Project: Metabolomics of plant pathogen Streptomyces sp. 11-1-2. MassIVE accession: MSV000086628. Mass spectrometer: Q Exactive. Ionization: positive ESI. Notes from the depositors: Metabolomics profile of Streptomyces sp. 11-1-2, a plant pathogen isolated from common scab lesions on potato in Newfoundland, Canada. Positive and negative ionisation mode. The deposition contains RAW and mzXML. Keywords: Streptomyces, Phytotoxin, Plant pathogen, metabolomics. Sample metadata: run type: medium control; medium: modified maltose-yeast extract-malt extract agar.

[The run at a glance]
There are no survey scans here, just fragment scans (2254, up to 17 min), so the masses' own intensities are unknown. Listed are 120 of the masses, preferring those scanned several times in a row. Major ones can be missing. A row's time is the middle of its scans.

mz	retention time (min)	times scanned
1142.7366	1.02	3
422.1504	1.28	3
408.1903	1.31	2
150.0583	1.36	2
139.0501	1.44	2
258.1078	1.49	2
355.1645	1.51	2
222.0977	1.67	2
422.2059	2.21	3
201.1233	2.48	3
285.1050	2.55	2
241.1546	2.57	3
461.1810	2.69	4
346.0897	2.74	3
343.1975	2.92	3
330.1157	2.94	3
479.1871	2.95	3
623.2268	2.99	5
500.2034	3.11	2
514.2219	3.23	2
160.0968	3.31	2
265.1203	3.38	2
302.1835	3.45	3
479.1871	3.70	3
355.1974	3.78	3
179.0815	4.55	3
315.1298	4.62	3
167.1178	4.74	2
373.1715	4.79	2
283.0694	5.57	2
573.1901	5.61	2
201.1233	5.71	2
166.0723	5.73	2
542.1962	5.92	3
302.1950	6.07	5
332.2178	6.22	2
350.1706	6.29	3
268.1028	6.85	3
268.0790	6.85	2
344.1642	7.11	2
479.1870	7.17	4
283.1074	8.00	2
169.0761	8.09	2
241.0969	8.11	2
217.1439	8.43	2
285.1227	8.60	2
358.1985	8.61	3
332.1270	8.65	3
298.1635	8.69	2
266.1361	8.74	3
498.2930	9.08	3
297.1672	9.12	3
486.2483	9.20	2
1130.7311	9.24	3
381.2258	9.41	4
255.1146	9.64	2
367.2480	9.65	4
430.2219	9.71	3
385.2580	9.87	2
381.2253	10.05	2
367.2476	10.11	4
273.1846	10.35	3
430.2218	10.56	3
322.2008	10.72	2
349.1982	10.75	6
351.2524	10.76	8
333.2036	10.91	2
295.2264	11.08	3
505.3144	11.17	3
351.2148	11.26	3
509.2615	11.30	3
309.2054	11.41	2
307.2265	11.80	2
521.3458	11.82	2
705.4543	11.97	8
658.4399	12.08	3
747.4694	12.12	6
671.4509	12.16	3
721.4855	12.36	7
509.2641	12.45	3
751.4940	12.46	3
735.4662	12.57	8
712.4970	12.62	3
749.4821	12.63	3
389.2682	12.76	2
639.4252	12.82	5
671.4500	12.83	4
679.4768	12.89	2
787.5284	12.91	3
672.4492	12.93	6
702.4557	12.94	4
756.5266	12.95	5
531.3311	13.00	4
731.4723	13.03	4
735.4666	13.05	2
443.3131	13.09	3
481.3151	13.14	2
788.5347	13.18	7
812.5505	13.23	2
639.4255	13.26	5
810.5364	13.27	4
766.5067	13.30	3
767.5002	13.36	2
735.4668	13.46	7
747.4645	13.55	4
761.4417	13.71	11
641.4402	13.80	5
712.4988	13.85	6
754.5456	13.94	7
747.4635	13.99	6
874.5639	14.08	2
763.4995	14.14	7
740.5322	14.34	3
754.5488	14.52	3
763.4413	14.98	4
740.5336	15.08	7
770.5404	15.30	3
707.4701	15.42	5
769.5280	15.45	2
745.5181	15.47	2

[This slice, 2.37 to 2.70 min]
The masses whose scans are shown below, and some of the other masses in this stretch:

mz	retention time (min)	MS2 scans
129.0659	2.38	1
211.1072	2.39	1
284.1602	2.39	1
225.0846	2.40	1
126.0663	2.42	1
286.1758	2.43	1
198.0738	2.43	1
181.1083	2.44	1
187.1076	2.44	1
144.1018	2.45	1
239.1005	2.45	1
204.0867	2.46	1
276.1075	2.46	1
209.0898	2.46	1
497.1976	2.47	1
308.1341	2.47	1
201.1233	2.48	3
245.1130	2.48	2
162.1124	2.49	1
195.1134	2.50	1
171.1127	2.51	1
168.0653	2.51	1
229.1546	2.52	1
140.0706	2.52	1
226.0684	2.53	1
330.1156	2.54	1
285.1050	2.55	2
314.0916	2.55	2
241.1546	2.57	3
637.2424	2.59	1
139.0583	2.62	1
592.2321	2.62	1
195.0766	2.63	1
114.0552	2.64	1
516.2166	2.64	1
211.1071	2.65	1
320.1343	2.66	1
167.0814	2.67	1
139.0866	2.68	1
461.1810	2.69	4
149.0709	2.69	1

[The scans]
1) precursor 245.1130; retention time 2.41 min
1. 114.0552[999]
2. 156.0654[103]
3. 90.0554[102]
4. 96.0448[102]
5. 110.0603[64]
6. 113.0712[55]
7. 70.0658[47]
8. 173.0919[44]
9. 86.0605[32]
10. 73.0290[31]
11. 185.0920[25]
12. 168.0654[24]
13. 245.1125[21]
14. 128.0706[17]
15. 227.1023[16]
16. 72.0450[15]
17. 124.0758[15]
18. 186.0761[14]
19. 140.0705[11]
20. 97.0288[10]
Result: Composition C10H17N2O5+; not identified further. Class: Carboxylic acids and derivatives.
Peaks: m/z 70.0658 C4H8N+ | m/z 90.0554 C3H8NO2+ | m/z 96.0448 C5H6NO+ | m/z 110.0603 C6H8NO+ | m/z 113.0712 C5H9N2O+ | m/z 114.0552 C5H8NO2+ | m/z 156.0654 C7H10NO3+ (loss of C3H7NO2) | m/z 173.0919 C7H13N2O3+ (loss of C3H4O2) | m/z 245.1125 C10H17N2O5+ (precursor)

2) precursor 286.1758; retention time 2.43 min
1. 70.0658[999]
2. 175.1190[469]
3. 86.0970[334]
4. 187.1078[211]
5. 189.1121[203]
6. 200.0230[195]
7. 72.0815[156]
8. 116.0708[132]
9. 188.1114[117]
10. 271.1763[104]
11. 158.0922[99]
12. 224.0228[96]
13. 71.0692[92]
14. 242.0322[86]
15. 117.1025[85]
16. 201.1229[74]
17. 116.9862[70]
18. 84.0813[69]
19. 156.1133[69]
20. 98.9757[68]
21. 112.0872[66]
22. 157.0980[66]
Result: Ion C13H24N3O4+, likely [M+H]+ of C13H23N3O4; structure open.
Peaks: m/z 70.0658 C4H8N+ | m/z 72.0815 C4H10N+ | m/z 84.0813 C5H10N+ | m/z 86.0970 C5H12N+ | m/z 112.0872 C5H10N3+ | m/z 116.0708 C5H10NO2+ | m/z 117.1025 C5H13N2O+ | m/z 156.1133 C7H14N3O+ | m/z 157.0980 C7H13N2O2+ | m/z 158.0922 C6H12N3O2+ | m/z 187.1078 C8H15N2O3+ (loss of C5H9NO) | m/z 189.1121 C9H17O4+ (loss of C4H7N3) | m/z 201.1229 C9H17N2O3+ (loss of C4H7NO)

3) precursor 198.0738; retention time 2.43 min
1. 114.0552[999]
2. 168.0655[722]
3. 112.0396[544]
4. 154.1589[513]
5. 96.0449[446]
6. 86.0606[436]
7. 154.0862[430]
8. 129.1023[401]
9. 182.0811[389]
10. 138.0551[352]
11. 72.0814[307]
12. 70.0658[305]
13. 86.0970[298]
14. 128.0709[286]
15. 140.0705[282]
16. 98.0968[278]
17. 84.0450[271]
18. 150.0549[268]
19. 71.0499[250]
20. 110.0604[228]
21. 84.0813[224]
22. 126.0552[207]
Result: Low-mass fragments fit 128.0709 C6H10NO2+, 126.0552 C6H8NO2+, 114.0552 C5H8NO2+, 98.0968 C6H12N+, 86.0970 C5H12N+, 86.0606 C4H8NO+, 84.0813 C5H10N+, 84.0450 C4H6NO+. Possible markers: 86.0970 (leucine or isoleucine immonium), 84.0813 (lysine or pipecolate immonium), 84.0450 (glutamate or glutamine fragment). No formula scored well. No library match.

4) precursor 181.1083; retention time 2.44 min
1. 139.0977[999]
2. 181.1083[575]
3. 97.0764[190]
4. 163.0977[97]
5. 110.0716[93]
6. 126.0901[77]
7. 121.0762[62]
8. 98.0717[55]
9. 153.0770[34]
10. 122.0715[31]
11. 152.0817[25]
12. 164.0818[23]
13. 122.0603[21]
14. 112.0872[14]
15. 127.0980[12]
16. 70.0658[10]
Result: Ion C8H13N4O+, likely [M+H]+ of C8H12N4O; structure open.
Peaks: m/z 97.0764 C5H9N2+ (loss of C3H4N2O) | m/z 98.0717 C4H8N3+ (loss of C4H5NO) | m/z 110.0716 C5H8N3+ (loss of C3H5NO) | m/z 121.0762 C7H9N2+ (loss of CH4N2O) | m/z 139.0977 C6H11N4+ (loss of C2H2O) | m/z 163.0977 C8H11N4+ (loss of H2O) | m/z 181.1083 C8H13N4O+ (precursor)

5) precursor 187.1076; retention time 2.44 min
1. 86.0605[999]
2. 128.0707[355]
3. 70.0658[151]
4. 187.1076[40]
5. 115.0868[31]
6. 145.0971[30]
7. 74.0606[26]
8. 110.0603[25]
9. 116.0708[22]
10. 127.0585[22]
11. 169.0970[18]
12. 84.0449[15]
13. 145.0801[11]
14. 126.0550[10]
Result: Composition C8H15N2O3+; not identified further.
Peaks: m/z 70.0658 C4H8N+ | m/z 86.0605 C4H8NO+ | m/z 128.0707 C6H10NO2+ (loss of C2H5NO) | m/z 187.1076 C8H15N2O3+ (precursor)

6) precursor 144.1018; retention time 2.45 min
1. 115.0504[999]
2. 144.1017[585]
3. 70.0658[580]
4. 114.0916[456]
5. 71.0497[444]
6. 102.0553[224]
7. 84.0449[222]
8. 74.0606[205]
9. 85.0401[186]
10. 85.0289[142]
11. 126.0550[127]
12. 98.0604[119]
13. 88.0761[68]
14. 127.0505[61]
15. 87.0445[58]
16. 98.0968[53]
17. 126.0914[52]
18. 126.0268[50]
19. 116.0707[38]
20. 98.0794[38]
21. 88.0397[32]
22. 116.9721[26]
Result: Composition C7H14NO2+; not identified further.
Peaks: m/z 70.0658 C4H8N+ (loss of C3H6O2) | m/z 71.0497 C4H7O+ (loss of C3H7NO) | m/z 74.0606 C3H8NO+ (loss of C4H6O) | m/z 84.0449 C4H6NO+ (loss of C3H8O) | m/z 85.0289 C4H5O2+ (loss of C3H9N) | m/z 88.0761 C4H10NO+ (loss of C3H4O) | m/z 98.0604 C5H8NO+ (loss of C2H6O) | m/z 98.0968 C6H12N+ (loss of CH2O2) | m/z 102.0553 C4H8NO2+ (loss of C3H6) | m/z 114.0916 C6H12NO+ (loss of CH2O) | m/z 126.0914 C7H12NO+ (loss of H2O) | m/z 144.1017 C7H14NO2+ (precursor)

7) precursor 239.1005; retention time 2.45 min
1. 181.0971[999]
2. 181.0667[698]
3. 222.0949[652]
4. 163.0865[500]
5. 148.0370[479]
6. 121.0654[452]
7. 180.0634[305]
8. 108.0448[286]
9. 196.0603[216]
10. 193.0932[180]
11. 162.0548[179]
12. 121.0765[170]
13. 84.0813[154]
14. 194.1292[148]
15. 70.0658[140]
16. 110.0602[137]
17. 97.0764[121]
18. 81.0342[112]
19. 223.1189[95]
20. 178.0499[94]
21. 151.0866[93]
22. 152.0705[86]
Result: Ion formula probably C9H16N2NaO4+. Another ion of the same compound would help confirm this.
Peaks: m/z 70.0658 C4H8N+ | m/z 81.0342 C5H5O+ | m/z 84.0813 C5H10N+ | m/z 97.0764 C5H9N2+ | m/z 108.0448 C6H6NO+ | m/z 110.0602 C6H8NO+ | m/z 121.0654 C8H9O+ | m/z 121.0765 C7H9N2+ | m/z 148.0370 C6H7NNaO2+ (loss of C3H9NO2) | m/z 151.0866 C8H11N2O+ | m/z 152.0705 C8H10NO2+ | m/z 162.0548 C9H8NO2+ | m/z 163.0865 C9H11N2O+ | m/z 180.0634 C7H11NNaO3+ (loss of C2H5NO) | m/z 181.0971 C9H13N2O2+

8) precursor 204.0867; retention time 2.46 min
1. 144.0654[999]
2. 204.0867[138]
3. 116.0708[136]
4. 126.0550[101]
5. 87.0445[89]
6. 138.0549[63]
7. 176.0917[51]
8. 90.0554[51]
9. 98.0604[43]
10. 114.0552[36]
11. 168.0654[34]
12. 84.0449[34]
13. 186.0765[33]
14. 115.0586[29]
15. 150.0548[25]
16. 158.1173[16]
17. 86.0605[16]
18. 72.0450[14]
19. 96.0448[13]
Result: Composition C8H14NO5+; not identified further.
Peaks: m/z 87.0445 C4H7O2+ | m/z 90.0554 C3H8NO2+ | m/z 98.0604 C5H8NO+ | m/z 116.0708 C5H10NO2+ (loss of C3H4O3) | m/z 126.0550 C6H8NO2+ (loss of C2H6O3) | m/z 138.0549 C7H8NO2+ | m/z 144.0654 C6H10NO3+ (loss of C2H4O2) | m/z 176.0917 C7H14NO4+ (loss of CO) | m/z 204.0867 C8H14NO5+ (precursor)

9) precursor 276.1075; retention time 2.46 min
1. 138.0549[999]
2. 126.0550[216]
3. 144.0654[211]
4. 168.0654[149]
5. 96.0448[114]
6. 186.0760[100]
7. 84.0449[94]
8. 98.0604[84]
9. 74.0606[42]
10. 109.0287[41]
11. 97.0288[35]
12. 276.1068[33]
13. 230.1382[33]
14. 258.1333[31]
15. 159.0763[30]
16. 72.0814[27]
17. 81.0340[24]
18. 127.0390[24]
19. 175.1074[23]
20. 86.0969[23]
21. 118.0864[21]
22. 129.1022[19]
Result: Composition C11H18NO7+; not identified further.
Peaks: m/z 74.0606 C3H8NO+ | m/z 84.0449 C4H6NO+ | m/z 96.0448 C5H6NO+ | m/z 98.0604 C5H8NO+ | m/z 109.0287 C6H5O2+ | m/z 126.0550 C6H8NO2+ | m/z 138.0549 C7H8NO2+ | m/z 144.0654 C6H10NO3+ | m/z 168.0654 C8H10NO3+ | m/z 186.0760 C8H12NO4+ (loss of C3H6O3) | m/z 276.1068 C11H18NO7+ (precursor)

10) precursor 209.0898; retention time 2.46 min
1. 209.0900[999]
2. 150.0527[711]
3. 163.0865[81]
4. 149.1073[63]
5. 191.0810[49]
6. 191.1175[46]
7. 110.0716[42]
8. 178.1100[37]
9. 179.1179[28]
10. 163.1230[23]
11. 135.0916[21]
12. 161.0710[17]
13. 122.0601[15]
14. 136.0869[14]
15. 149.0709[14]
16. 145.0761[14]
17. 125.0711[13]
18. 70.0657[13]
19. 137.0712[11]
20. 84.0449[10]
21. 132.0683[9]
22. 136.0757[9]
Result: Ion C8H14N2NaO3+, likely [M+Na]+ of C8H14N2O3; structure open.
Chance of each structure for C8H14N2O3 [M+Na]+: 1-(3-amino-3-oxopropyl)pyrrolidine-2-carboxylic acid, NC(=O)CCN1CCCC1C(=O)O: 0.45 | 4-[(4-amino-4-oxobutan-2-yl)amino]but-2-enoic acid, CC(CC(N)=O)NCC=CC(=O)O: 0.05 | none of these: 0.50
Peaks: m/z 150.0527 C6H9NNaO2+ (loss of C2H5NO) | m/z 209.0900 C8H14N2NaO3+ (precursor)

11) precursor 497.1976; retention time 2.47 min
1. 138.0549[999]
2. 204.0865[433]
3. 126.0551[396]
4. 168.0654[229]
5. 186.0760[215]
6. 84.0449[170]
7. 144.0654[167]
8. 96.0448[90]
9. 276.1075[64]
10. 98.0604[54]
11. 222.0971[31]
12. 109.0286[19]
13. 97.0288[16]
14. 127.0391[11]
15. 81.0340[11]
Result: Putatively (NAG)(NAM)-None (C19H32N2O13, [M+H]+): CC(=O)NC1C(O)OC(CO)C(OC2OC(CO)C(O)C(O)C2NC(C)=O)C1OC(C)C(=O)O. Compound class: Organooxygen compounds.
Peaks: m/z 84.0449 C4H6NO+ | m/z 98.0604 C5H8NO+ | m/z 126.0551 C6H8NO2+ | m/z 138.0549 C7H8NO2+ | m/z 144.0654 C6H10NO3+ | m/z 168.0654 C8H10NO3+ | m/z 186.0760 C8H12NO4+ | m/z 204.0865 C8H14NO5+ HexNAc oxonium | m/z 276.1075 C11H18NO7+ (piece *C1C(CO)OC(O)C(NC(C)=O)C1OC(C)C(=O)O)

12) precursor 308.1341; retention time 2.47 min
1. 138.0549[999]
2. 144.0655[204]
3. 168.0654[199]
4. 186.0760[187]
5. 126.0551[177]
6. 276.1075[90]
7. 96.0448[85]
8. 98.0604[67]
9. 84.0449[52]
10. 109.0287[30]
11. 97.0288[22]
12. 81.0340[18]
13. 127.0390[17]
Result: [M+H]+ of C12H21NO8; a weak lead is COC1OC(CO)C(O)C(OC(C)C(=O)O)C1NC(C)=O or something close to it.
Chance of each structure for C12H21NO8 [M+H]+: COC1OC(CO)C(O)C(OC(C)C(=O)O)C1NC(C)=O: 0.44 | none of these: 0.56
Peaks: m/z 84.0449 C4H6NO+ | m/z 96.0448 C5H6NO+ | m/z 98.0604 C5H8NO+ | m/z 126.0551 C6H8NO2+ | m/z 138.0549 C7H8NO2+ | m/z 144.0655 C6H10NO3+ | m/z 168.0654 C8H10NO3+ | m/z 186.0760 C8H12NO4+ | m/z 276.1075 C11H18NO7+ (loss of CH4O)

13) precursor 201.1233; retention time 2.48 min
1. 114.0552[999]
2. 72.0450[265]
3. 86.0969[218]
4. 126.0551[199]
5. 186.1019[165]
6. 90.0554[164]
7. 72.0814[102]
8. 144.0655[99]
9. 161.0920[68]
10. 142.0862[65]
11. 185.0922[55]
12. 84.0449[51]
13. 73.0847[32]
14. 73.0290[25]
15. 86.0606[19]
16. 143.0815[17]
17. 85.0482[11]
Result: Ion formula probably C9H17N2O3+.
Peaks: m/z 72.0450 C3H6NO+ | m/z 72.0814 C4H10N+ | m/z 84.0449 C4H6NO+ | m/z 86.0969 C5H12N+ | m/z 90.0554 C3H8NO2+ | m/z 114.0552 C5H8NO2+ (loss of C4H9NO) | m/z 126.0551 C6H8NO2+ (loss of C3H9NO) | m/z 142.0862 C7H12NO2+ (loss of C2H5NO) | m/z 144.0655 C6H10NO3+ (loss of C3H7N) | m/z 161.0920 C6H13N2O3+ (loss of C3H4) | m/z 185.0922 C8H13N2O3+ (loss of CH4)

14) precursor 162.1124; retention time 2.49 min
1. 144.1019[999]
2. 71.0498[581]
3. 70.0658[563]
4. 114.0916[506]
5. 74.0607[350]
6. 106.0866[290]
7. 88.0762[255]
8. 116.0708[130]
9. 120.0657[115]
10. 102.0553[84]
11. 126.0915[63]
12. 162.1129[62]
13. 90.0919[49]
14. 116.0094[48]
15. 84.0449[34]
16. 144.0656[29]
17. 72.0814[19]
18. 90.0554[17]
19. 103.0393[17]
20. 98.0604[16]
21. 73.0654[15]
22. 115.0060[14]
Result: Composition C7H16NO3+; not identified further.
Peaks: m/z 70.0658 C4H8N+ (loss of C3H8O3) | m/z 71.0498 C4H7O+ (loss of C3H9NO2) | m/z 74.0607 C3H8NO+ (loss of C4H8O2) | m/z 88.0762 C4H10NO+ (loss of C3H6O2) | m/z 90.0919 C4H12NO+ (loss of C3H4O2) | m/z 102.0553 C4H8NO2+ (loss of C3H8O) | m/z 106.0866 C4H12NO2+ (loss of C3H4O) | m/z 114.0916 C6H12NO+ (loss of CH4O2) | m/z 116.0708 C5H10NO2+ (loss of C2H6O) | m/z 120.0657 C4H10NO3+ (loss of C3H6) | m/z 126.0915 C7H12NO+ (loss of 2 H2O) | m/z 144.1019 C7H14NO2+ (loss of H2O) | m/z 162.1129 C7H16NO3+ (precursor)

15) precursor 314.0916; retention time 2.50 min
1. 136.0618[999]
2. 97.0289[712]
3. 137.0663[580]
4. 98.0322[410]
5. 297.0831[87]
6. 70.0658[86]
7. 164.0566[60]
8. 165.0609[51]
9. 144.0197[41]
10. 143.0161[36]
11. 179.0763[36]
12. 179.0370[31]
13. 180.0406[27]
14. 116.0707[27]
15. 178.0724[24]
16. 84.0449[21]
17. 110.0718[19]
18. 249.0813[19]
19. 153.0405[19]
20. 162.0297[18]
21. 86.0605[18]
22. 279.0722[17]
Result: Likely 5'-Deoxy-5'-(methylsulfinyl)adenosine, C[S+]([O-])CC1OC(n2cnc3c(N)ncnc32)C(O)C1O or a close isomer (C11H15N5O4S, [M+H]+). Class: 5'-deoxyribonucleosides.
Chance of each structure for C11H15N5O4S [M+H]+: 5'-Deoxy-5'-(methylsulfinyl)adenosine, C[S+]([O-])CC1OC(n2cnc3c(N)ncnc32)C(O)C1O: 0.36 | none of these: 0.64
Peaks: m/z 70.0658 C4H8N+ | m/z 97.0289 C5H5O2+ | m/z 136.0618 C5H6N5+ | m/z 164.0566 C6H6N5O+

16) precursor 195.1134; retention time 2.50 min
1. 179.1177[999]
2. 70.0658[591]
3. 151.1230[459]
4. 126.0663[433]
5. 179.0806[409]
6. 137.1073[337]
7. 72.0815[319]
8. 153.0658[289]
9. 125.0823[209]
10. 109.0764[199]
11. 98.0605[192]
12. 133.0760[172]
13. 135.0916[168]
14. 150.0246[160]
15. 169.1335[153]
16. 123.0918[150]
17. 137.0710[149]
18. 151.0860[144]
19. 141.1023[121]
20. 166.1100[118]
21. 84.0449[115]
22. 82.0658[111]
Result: Ion formula probably C10H15N2O2+. A better scan would help confirm this.
Peaks: m/z 70.0658 C4H8N+ | m/z 72.0815 C4H10N+ | m/z 82.0658 C5H8N+ | m/z 84.0449 C4H6NO+ | m/z 98.0605 C5H8NO+ (loss of C5H7NO) | m/z 109.0764 C6H9N2+ (loss of C4H6O2) | m/z 123.0918 C7H11N2+ (loss of C3H4O2) | m/z 133.0760 C8H9N2+ (loss of C2H6O2) | m/z 135.0916 C8H11N2+ (loss of C2H4O2) | m/z 137.0710 C7H9N2O+ (loss of C3H6O) | m/z 137.1073 C8H13N2+ (loss of C2H2O2) | m/z 141.1023 C7H13N2O+ (loss of C3H2O) | m/z 151.0860 C8H11N2O+ (loss of C2H4O) | m/z 151.1230 C9H15N2+ (loss of CO2) | m/z 153.0658 C7H9N2O2+ (loss of C3H6) | m/z 166.1100 C9H14N2O+•

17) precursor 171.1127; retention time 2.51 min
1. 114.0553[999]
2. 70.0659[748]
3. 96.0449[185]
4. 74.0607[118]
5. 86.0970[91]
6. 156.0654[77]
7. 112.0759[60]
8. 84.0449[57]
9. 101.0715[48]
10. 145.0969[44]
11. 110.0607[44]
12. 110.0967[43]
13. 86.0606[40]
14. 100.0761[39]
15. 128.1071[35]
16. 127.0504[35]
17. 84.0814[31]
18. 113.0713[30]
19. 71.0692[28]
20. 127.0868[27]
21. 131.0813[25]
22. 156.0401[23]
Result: Composition C8H15N2O2+; not identified further.
Peaks: m/z 70.0659 C4H8N+ | m/z 74.0607 C3H8NO+ (loss of C5H7NO) | m/z 84.0449 C4H6NO+ (loss of C4H9NO) | m/z 86.0606 C4H8NO+ (loss of C4H7NO) | m/z 86.0970 C5H12N+ (loss of C3H3NO2) | m/z 96.0449 C5H6NO+ (loss of C3H9NO) | m/z 101.0715 C4H9N2O+ (loss of C4H6O) | m/z 110.0607 C6H8NO+ (loss of C2H7NO) | m/z 110.0967 C7H12N+ (loss of CH3NO2) | m/z 112.0759 C6H10NO+ (loss of C2H5NO) | m/z 114.0553 C5H8NO2+ (loss of C3H7N) | m/z 145.0969 C6H13N2O2+ (loss of C2H2)

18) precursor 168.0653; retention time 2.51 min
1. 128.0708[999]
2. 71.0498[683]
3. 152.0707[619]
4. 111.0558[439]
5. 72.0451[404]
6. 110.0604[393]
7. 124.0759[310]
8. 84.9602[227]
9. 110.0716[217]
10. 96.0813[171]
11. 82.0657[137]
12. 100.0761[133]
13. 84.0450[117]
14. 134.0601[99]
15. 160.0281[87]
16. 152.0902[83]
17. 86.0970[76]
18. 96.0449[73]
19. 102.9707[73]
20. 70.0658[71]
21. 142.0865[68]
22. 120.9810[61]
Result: Composition C8H10NO3+; not identified further.
Peaks: m/z 70.0658 C4H8N+ (loss of C4H2O3) | m/z 71.0498 C4H7O+ (loss of C4H3NO2) | m/z 72.0451 C3H6NO+ (loss of C5H4O2) | m/z 82.0657 C5H8N+ (loss of C3H2O3) | m/z 84.0450 C4H6NO+ (loss of C4H4O2) | m/z 96.0449 C5H6NO+ (loss of C3H4O2) | m/z 96.0813 C6H10N+ (loss of C2O3) | m/z 110.0604 C6H8NO+ (loss of C2H2O2) | m/z 124.0759 C7H10NO+ (loss of CO2)

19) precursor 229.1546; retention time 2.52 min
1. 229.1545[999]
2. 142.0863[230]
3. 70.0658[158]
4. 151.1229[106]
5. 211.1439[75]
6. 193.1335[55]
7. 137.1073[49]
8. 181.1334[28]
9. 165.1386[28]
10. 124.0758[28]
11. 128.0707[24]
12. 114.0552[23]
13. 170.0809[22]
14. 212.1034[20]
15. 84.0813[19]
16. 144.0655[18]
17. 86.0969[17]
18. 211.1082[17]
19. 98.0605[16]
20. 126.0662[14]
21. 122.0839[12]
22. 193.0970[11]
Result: Ion C11H21N2O3+, likely [M+H]+ of C11H20N2O3; structure open.
Peaks: m/z 70.0658 C4H8N+ | m/z 84.0813 C5H10N+ | m/z 86.0969 C5H12N+ | m/z 98.0605 C5H8NO+ | m/z 114.0552 C5H8NO2+ | m/z 124.0758 C7H10NO+ | m/z 128.0707 C6H10NO2+ | m/z 137.1073 C8H13N2+ (loss of C3H8O3) | m/z 142.0863 C7H12NO2+ (loss of C4H9NO) | m/z 144.0655 C6H10NO3+ (loss of C5H11N) | m/z 151.1229 C9H15N2+ (loss of C2H6O3) | m/z 165.1386 C10H17N2+ (loss of CH2O2 + H2O) | m/z 170.0809 C8H12NO3+ (loss of C3H9N) | m/z 181.1334 C10H17N2O+ (loss of CH4O2) | m/z 193.1335 C11H17N2O+ (loss of 2 H2O) | m/z 211.1439 C11H19N2O2+ (loss of H2O) | m/z 229.1545 C11H21N2O3+ (precursor)

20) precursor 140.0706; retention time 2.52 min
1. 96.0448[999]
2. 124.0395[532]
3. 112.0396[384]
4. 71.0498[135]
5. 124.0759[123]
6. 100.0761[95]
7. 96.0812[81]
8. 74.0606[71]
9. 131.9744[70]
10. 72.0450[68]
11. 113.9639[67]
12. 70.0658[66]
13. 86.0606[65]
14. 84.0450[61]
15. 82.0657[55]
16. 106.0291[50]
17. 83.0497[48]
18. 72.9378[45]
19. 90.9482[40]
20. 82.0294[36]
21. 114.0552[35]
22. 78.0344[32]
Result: Ion formula probably C7H10NO2+.
Peaks: m/z 70.0658 C4H8N+ (loss of C3H2O2) | m/z 71.0498 C4H7O+ (loss of C3H3NO) | m/z 72.0450 C3H6NO+ (loss of C4H4O) | m/z 74.0606 C3H8NO+ (loss of C4H2O) | m/z 82.0657 C5H8N+ (loss of C2H2O2) | m/z 83.0497 C5H7O+ (loss of C2H3NO) | m/z 84.0450 C4H6NO+ (loss of C3H4O) | m/z 86.0606 C4H8NO+ (loss of C3H2O) | m/z 96.0448 C5H6NO+ (loss of C2H4O) | m/z 96.0812 C6H10N+ (loss of CO2) | m/z 106.0291 C6H4NO+ | m/z 112.0396 C5H6NO2+ (loss of C2H4) | m/z 124.0395 C6H6NO2+ (loss of CH4)

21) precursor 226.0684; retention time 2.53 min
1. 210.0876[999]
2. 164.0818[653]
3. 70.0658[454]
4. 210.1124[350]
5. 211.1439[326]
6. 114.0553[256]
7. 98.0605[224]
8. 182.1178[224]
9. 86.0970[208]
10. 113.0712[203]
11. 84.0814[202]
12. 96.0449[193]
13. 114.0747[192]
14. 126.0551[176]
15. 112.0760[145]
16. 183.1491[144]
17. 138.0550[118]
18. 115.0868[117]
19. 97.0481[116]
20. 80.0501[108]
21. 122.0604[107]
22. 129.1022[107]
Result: Composition C8H13NNaO5+; not identified further. Another ion of the same compound would help confirm this.

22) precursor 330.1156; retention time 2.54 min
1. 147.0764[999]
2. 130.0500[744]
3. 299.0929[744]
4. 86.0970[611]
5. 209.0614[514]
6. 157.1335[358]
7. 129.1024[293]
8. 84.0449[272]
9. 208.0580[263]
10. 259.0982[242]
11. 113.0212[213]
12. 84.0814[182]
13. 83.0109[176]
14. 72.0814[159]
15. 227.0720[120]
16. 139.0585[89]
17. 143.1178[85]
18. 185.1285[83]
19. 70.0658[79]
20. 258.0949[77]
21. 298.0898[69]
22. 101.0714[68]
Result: Elutes with scan 12, and together they fit one molecule, C12H21NO8, as [M+H]+ there and [M+Na]+ here. The ion is then C12H21NNaO8+.

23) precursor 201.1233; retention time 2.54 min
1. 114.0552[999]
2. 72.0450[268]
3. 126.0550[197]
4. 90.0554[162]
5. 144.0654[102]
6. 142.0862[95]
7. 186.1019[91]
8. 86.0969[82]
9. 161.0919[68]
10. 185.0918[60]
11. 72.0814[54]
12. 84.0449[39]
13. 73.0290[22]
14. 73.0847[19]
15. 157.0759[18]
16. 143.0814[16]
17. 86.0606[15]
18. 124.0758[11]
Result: Ion formula probably C9H17N2O3+.
Peaks: m/z 72.0450 C3H6NO+ | m/z 72.0814 C4H10N+ | m/z 86.0969 C5H12N+ | m/z 90.0554 C3H8NO2+ | m/z 114.0552 C5H8NO2+ (loss of C4H9NO) | m/z 126.0550 C6H8NO2+ (loss of C3H9NO) | m/z 142.0862 C7H12NO2+ (loss of C2H5NO) | m/z 144.0654 C6H10NO3+ (loss of C3H7N) | m/z 161.0919 C6H13N2O3+ (loss of C3H4) | m/z 185.0918 C8H13N2O3+ (loss of CH4)

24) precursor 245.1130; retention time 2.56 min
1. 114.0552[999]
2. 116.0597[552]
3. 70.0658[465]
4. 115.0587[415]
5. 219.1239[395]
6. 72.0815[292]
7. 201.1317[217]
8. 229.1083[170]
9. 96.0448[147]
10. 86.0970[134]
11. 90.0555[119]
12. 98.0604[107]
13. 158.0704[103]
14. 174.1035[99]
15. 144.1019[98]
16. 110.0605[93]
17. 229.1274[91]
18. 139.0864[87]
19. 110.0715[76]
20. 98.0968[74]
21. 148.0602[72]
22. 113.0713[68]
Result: Ion formula probably C10H17N2O5+.
Peaks: m/z 70.0658 C4H8N+ | m/z 72.0815 C4H10N+ | m/z 86.0970 C5H12N+ | m/z 90.0555 C3H8NO2+ | m/z 96.0448 C5H6NO+ | m/z 98.0604 C5H8NO+ | m/z 98.0968 C6H12N+ | m/z 110.0605 C6H8NO+ | m/z 113.0713 C5H9N2O+ | m/z 114.0552 C5H8NO2+ | m/z 139.0864 C7H11N2O+ | m/z 144.1019 C7H14NO2+ | m/z 148.0602 C5H10NO4+ (loss of C5H7NO)

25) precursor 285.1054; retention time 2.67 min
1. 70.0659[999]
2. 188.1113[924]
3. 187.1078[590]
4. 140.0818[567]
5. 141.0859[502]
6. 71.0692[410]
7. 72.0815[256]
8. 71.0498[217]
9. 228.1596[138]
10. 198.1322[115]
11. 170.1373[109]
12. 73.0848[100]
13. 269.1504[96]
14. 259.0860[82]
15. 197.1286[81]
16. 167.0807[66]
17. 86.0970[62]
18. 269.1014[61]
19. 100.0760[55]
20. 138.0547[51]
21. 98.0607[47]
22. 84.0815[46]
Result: Low-mass fragments fit 140.0818 C6H10N3O+, 100.0760 C5H10NO+, 86.0970 C5H12N+. No formula scored well. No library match.

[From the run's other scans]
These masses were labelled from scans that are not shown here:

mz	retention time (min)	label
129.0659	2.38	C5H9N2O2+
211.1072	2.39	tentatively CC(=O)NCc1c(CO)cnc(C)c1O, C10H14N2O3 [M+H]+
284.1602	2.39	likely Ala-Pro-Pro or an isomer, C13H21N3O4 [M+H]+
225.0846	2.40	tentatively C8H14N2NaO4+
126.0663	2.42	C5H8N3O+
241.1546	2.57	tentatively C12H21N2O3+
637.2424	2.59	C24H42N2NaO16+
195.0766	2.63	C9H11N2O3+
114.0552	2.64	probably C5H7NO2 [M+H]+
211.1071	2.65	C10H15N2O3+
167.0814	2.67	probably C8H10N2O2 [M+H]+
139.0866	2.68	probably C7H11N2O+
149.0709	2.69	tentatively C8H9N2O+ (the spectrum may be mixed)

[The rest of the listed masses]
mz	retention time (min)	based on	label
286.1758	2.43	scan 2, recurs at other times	probably C13H23N3O4 [M+H]+ (perhaps background, or a peak's tail)
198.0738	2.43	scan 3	unlabelled
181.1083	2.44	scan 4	probably C8H12N4O [M+H]+
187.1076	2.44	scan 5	C8H15N2O3+
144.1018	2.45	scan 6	C7H14NO2+
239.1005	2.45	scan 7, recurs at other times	tentatively C9H16N2NaO4+ (perhaps background, or a peak's tail)
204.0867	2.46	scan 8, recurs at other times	C8H14NO5+ (perhaps background, or a peak's tail)
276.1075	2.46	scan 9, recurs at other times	C11H18NO7+ (perhaps background, or a peak's tail)
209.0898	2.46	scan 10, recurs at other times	probably C8H14N2O3 [M+Na]+ (perhaps background, or a peak's tail)
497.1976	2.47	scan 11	putatively (NAG)(NAM)-None, C19H32N2O13 [M+H]+
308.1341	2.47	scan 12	tentatively COC1OC(CO)C(O)C(OC(C)C(=O)O)C1NC(C)=O or an isomer, C12H21NO8 [M+H]+
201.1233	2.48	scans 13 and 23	tentatively C9H17N2O3+
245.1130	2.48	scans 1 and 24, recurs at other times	C10H17N2O5+ (perhaps background, or a peak's tail)
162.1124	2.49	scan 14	C7H16NO3+
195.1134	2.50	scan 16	tentatively C10H15N2O2+
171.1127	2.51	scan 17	C8H15N2O2+
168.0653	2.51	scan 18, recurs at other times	C8H10NO3+ (perhaps background, or a peak's tail)
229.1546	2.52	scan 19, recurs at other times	probably C11H20N2O3 [M+H]+ (perhaps background, or a peak's tail)
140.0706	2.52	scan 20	tentatively C7H10NO2+
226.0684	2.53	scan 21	probably C8H13NNaO5+
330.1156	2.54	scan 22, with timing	probably [M+Na]+ of the molecule that gives 308.1341 (tentatively COC1OC(CO)C(O)C(OC(C)C(=O)O)C1NC(C)=O or an isomer)
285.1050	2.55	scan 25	unlabelled
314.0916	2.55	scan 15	likely 5'-Deoxy-5'-(methylsulfinyl)adenosine or an isomer, C11H15N5O4S [M+H]+
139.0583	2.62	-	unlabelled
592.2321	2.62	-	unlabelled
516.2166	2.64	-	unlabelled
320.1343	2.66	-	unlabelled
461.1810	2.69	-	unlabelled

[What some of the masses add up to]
- At 2.47 min, 2 masses probably come from one molecule, tentatively COC1OC(CO)C(O)C(OC(C)C(=O)O)C1NC(C)=O or an isomer (C12H21NO8): 308.1341 [M+H]+ and 330.1156 [M+Na]+.